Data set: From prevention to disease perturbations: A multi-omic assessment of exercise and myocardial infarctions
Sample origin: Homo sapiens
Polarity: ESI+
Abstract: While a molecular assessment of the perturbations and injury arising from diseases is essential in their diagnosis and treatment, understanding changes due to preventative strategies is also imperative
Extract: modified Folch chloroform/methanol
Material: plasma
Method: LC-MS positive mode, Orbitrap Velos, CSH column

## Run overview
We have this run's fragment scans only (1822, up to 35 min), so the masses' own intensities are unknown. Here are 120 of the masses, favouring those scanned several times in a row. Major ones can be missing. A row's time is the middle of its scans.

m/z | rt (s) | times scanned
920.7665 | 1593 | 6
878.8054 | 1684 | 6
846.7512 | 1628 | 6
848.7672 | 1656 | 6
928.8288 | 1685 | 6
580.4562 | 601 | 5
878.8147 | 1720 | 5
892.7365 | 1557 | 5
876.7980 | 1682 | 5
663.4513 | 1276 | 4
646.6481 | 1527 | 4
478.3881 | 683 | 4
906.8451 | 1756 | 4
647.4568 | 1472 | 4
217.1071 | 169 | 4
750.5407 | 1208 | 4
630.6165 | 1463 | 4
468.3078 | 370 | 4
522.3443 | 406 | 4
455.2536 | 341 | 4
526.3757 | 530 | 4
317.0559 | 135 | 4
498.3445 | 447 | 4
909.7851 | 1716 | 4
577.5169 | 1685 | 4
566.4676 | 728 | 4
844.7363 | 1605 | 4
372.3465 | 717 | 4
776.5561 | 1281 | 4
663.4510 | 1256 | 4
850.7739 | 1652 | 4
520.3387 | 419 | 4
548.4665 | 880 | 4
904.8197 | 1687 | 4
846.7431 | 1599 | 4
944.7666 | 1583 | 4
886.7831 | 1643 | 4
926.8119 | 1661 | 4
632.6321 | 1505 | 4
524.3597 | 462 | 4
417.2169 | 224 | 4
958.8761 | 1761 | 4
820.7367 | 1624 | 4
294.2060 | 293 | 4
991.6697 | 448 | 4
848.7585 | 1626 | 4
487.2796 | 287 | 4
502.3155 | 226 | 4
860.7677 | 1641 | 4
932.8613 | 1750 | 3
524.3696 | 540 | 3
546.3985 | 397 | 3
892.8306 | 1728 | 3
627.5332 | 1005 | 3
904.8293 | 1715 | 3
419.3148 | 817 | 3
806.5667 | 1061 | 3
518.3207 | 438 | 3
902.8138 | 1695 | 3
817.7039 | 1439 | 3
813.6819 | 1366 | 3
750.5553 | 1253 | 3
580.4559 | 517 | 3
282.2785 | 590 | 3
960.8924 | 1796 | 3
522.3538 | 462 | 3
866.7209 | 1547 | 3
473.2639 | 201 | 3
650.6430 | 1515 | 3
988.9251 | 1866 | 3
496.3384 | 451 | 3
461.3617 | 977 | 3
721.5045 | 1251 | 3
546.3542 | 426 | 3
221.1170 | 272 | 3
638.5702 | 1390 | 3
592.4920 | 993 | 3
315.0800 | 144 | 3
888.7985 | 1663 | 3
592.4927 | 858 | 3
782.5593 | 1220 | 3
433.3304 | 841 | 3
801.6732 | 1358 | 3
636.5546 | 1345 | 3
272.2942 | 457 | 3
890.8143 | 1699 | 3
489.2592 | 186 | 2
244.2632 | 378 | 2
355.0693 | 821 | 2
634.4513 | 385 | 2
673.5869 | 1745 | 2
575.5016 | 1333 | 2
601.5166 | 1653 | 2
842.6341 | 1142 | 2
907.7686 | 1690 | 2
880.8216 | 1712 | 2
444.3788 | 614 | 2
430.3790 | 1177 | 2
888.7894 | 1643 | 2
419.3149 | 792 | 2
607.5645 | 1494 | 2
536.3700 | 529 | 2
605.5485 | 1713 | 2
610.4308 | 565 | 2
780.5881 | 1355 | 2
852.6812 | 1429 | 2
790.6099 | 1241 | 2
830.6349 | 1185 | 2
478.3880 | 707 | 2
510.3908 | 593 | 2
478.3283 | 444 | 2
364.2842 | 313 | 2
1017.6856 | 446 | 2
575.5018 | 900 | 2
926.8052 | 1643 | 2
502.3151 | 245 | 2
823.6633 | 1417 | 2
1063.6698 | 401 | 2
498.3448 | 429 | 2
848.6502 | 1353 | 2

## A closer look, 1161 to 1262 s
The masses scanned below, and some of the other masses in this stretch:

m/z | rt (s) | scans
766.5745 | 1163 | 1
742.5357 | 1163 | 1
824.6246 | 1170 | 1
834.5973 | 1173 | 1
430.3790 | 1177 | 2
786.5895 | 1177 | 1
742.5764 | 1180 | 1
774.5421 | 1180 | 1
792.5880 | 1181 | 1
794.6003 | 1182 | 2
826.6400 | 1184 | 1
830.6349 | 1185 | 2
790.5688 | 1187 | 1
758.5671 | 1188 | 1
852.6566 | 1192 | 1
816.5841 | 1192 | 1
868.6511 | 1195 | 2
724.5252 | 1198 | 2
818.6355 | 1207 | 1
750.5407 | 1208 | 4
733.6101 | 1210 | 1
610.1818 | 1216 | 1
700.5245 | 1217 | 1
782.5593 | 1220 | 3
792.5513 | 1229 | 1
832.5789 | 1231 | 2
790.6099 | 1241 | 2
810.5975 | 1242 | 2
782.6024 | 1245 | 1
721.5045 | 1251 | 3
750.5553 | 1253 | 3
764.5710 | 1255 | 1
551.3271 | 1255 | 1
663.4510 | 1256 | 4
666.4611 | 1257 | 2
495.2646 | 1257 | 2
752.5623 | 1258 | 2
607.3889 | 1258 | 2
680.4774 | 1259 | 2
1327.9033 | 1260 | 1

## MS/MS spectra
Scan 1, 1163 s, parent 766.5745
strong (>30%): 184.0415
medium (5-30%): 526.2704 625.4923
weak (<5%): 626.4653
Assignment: Tentative composition C44H81NO7P+. A better scan would help confirm this. Much of the strong signal is not assigned to this ion.

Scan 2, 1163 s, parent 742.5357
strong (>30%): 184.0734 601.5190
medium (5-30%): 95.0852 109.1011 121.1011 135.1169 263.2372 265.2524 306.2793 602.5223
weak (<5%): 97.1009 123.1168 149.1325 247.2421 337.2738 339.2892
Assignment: Composition C41H77NO8P+; not identified further. Estimated probability 0.99. Likely class: Glycerophospholipids.
Fragment ions:
601.5190: C39H69O4+
306.2793: C20H36NO+
265.2524: C18H33O+
263.2372: C18H31O+
184.0734: C5H15NO4P+
149.1325: C11H17+
135.1169: C10H15+
123.1168: C9H15+
121.1011: C9H13+
109.1011: C8H13+
95.0852: C7H11+

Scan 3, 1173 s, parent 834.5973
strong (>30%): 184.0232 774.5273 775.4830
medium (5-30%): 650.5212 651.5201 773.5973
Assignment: Tentative composition C48H85NO8P+. A better scan would help confirm this. Much of the strong signal is not assigned to this ion.

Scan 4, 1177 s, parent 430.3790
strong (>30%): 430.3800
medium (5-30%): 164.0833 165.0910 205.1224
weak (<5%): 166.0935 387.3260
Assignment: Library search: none. Candidate ion formulas, none certain: C25H53NO2P+, score 0.09.

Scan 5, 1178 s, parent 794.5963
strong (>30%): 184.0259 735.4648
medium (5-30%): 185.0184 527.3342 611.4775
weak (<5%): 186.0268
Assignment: Tentative composition C46H83NO7P+. The selected precursor is its M+2 isotope peak.

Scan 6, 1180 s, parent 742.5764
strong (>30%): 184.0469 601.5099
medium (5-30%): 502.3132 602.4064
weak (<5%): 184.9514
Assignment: Tentative composition C42H81NO7P+. A better scan would help confirm this.

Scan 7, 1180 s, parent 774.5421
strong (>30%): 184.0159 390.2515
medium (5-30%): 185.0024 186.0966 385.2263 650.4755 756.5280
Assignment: Tentatively the lipid PE 40:6 (C45H78NO8P, [M+H-H2O]+). A better scan would help confirm this. Estimated probability 0.67.
Fragment ions:
184.0159: C7H7NO3P+

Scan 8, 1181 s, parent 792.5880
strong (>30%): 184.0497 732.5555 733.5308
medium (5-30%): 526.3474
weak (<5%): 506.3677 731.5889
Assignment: Tentative composition C46H83NO7P+. A better scan would help confirm this. Much of the strong signal is not assigned to this ion.

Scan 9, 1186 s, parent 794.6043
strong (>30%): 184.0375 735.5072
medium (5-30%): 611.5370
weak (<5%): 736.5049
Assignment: Ion C46H85NO7P+, likely [M+H]+ of C46H84NO7P; structure open. Estimated probability 0.78. Likely class: Glycerophospholipids. A better scan would help confirm this.
Fragment ions:
611.5370: C41H71O3+
184.0375: C4H11NO5P+

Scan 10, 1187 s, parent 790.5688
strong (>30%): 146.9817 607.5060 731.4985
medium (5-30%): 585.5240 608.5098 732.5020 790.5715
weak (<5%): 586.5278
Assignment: Ion C44H82NNaO7P+, likely [M+Na]+ of C44H82NO7P; structure open. Estimated probability 0.74. Likely class: Glycerophospholipids.
Fragment ions:
790.5715: precursor
731.4985: C41H73NaO7P+ loss of C3H9N
585.5240: C39H69O3+
146.9817: C2H5NaO4P+

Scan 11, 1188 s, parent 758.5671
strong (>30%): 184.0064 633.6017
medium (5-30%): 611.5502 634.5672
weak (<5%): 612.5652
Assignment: Likely the lipid PC 34:2 (C42H80NO8P, [M+H]+). Estimated probability 0.74.
Fragment ions:
611.5502: C38H76O3P+

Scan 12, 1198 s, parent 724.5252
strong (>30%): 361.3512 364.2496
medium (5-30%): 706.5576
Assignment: Composition C41H75NO7P+; not identified further. A better scan would help confirm this.

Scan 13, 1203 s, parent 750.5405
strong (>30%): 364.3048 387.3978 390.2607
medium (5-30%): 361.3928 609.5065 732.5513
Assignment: Tentative composition C43H77NO7P+. A better scan would help confirm this.

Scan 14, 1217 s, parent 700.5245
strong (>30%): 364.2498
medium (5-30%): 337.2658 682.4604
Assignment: Tentative composition C39H75NO7P+. A better scan would help confirm this.

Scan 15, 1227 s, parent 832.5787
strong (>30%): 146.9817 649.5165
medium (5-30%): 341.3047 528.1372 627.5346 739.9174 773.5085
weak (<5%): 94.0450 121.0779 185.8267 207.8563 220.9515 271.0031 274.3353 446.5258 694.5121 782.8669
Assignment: Composition C46H84NNaO8P+; not identified further. Estimated probability 0.91. Likely class: Glycerophospholipids.
Fragment ions:
773.5085: C43H75NaO8P+ loss of C3H9N
694.5121: C38H74NNaO6P+
627.5346: C41H71O4+
341.3047: C21H41O3+
146.9817: C2H5NaO4P+

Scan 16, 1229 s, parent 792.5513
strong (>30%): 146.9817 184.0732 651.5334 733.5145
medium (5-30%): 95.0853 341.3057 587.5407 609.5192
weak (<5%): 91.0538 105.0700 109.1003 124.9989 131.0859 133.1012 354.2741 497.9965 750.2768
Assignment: Tentative composition C45H79NO8P+. Estimated probability 0.84. Likely class: Glycerophospholipids.
Fragment ions:
733.5145: C43H74O7P+ loss of C2H5NO
651.5334: C43H71O4+
587.5407: C39H71O3+
341.3057: C21H41O3+
184.0732: C5H15NO4P+
124.9989: C2H6O4P+
95.0853: C7H11+
91.0538: C7H7+

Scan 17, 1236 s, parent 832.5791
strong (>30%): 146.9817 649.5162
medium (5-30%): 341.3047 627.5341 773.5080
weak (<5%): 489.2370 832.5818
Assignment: Tentatively the lipid PC 38:4 (C46H84NO8P, [M+Na]+). Estimated probability 0.50.
Fragment ions:
832.5818: precursor
773.5080: C43H75NaO8P+ loss of C3H9N
489.2370: C25H39NaO6P+
341.3047: C21H41O3+
146.9817: C2H5NaO4P+

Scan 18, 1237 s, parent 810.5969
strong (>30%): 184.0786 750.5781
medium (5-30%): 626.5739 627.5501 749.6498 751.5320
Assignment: Tentative composition C46H85NO8P+. A better scan would help confirm this.

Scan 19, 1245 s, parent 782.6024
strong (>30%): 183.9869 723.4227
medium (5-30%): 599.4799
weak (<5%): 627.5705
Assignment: Tentative composition C45H85NO7P+. A better scan would help confirm this.

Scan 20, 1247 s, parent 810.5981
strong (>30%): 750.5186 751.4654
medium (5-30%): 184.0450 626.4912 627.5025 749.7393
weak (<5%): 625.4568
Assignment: Likely the lipid PC 38:4 (C46H84NO8P, [M+H]+). A better scan would help confirm this. Estimated probability 0.74.
Fragment ions:
750.5186: C43H75O8P+•
626.4912: C36H69NO5P+

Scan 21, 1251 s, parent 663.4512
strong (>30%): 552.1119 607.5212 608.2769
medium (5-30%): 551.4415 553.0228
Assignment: Composition C42H64O4P+; not identified further. A better scan would help confirm this. Much of the strong signal is not assigned to this ion.

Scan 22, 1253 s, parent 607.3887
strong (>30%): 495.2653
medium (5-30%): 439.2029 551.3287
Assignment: Ion C38H56O4P+, likely [M+H]+ of C38H55O4P; structure open. Estimated probability 0.88. Likely class: Organic phosphoric acids and derivatives.
Fragment ions:
551.3287: C34H48O4P+ loss of C4H8
495.2653: C30H40O4P+
439.2029: C26H32O4P+
Structure candidates for C38H55O4P [M+H]+, most likely first:
CC(C)(C)c1ccc(OP(=O)(Oc2ccc(C(C)(C)C)cc2C(C)(C)C)Oc2ccc(C(C)(C)C)cc2C(C)(C)C)cc1 (in silico) 0.16
(2-tert-butylphenyl) bis(2,4-ditert-butylphenyl) phosphate, CC(C)(C)c1ccc(OP(=O)(Oc2ccccc2C(C)(C)C)Oc2ccc(C(C)(C)C)cc2C(C)(C)C)c(C(C)(C)C)c1 0.04
something else 0.80

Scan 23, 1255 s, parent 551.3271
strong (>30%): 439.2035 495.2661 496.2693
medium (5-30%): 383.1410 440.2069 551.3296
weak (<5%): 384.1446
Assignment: Ion C34H48O4P+, likely [M+H]+ of C34H47O4P; structure open. Estimated probability 0.72.
Fragment ions:
551.3296: precursor
495.2661: C30H40O4P+ loss of C4H8
439.2035: C26H32O4P+
383.1410: C22H24O4P+
Structure candidates for C34H47O4P [M+H]+, most likely first:
bis(2,4-ditert-butylphenyl) phenyl phosphate, CC(C)(C)c1ccc(OP(=O)(Oc2ccccc2)Oc2ccc(C(C)(C)C)cc2C(C)(C)C)c(C(C)(C)C)c1 0.28
CC(C)(C)c1ccc(OP(=O)(Oc2ccc(C(C)(C)C)cc2)Oc2ccc(C(C)(C)C)cc2C(C)(C)C)cc1 (in silico) 0.03
something else 0.69

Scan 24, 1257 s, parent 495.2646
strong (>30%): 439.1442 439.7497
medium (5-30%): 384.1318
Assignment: Composition C30H40O4P+; not identified further. A better scan would help confirm this. Much of the strong signal is not assigned to this ion.

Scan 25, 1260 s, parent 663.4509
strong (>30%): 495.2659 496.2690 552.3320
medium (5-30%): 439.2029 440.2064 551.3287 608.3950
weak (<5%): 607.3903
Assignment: [M+H]+ of C42H63O4P, probably Tris(2,4-di-tert-butylphenyl)phosphate, CC(C)(C)c1ccc(OP(=O)(Oc2ccc(C(C)(C)C)cc2C(C)(C)C)Oc2ccc(C(C)(C)C)cc2C(C)(C)C)c(C(C)(C)C)c1.

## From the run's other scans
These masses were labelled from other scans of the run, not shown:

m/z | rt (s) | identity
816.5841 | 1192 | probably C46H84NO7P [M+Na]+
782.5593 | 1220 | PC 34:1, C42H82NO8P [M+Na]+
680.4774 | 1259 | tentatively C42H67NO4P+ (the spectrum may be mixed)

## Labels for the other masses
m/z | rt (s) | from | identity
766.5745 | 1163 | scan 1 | tentatively C44H81NO7P+ (the spectrum may be mixed)
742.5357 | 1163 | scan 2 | C41H77NO8P+
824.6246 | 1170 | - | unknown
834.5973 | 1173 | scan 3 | tentatively C48H85NO8P+ (the spectrum may be mixed)
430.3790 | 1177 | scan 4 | unknown
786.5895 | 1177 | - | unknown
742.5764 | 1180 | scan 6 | tentatively C42H81NO7P+
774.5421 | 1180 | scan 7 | tentatively PE 40:6, C45H78NO8P [M+H-H2O]+
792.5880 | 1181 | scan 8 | tentatively C46H83NO7P+ (the spectrum may be mixed)
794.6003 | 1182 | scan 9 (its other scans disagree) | probably C46H84NO7P [M+H]+
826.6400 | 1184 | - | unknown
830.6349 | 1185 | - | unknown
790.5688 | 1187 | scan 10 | probably C44H82NO7P [M+Na]+
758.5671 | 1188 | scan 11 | likely PC 34:2, C42H80NO8P [M+H]+
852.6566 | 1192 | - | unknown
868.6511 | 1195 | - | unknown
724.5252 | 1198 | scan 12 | probably C41H75NO7P+
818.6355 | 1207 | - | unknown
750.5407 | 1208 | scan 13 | tentatively C43H77NO7P+
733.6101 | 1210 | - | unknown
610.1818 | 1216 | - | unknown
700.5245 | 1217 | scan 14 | tentatively C39H75NO7P+
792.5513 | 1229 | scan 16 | tentatively C45H79NO8P+
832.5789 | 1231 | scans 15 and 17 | tentatively PC 38:4, C46H84NO8P [M+Na]+
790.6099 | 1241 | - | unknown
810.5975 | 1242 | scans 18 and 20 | likely PC 38:4, C46H84NO8P [M+H]+
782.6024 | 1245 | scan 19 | tentatively C45H85NO7P+
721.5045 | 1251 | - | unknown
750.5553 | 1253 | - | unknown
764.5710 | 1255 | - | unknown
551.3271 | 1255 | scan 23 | probably C34H47O4P [M+H]+
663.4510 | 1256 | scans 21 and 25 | likely Tris(2,4-di-tert-butylphenyl)phosphate, C42H63O4P [M+H]+, usually a lab contaminant
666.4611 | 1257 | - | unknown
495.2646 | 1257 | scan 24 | probably C30H40O4P+ (the spectrum may be mixed)
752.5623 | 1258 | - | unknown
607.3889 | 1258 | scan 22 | probably C38H55O4P [M+H]+
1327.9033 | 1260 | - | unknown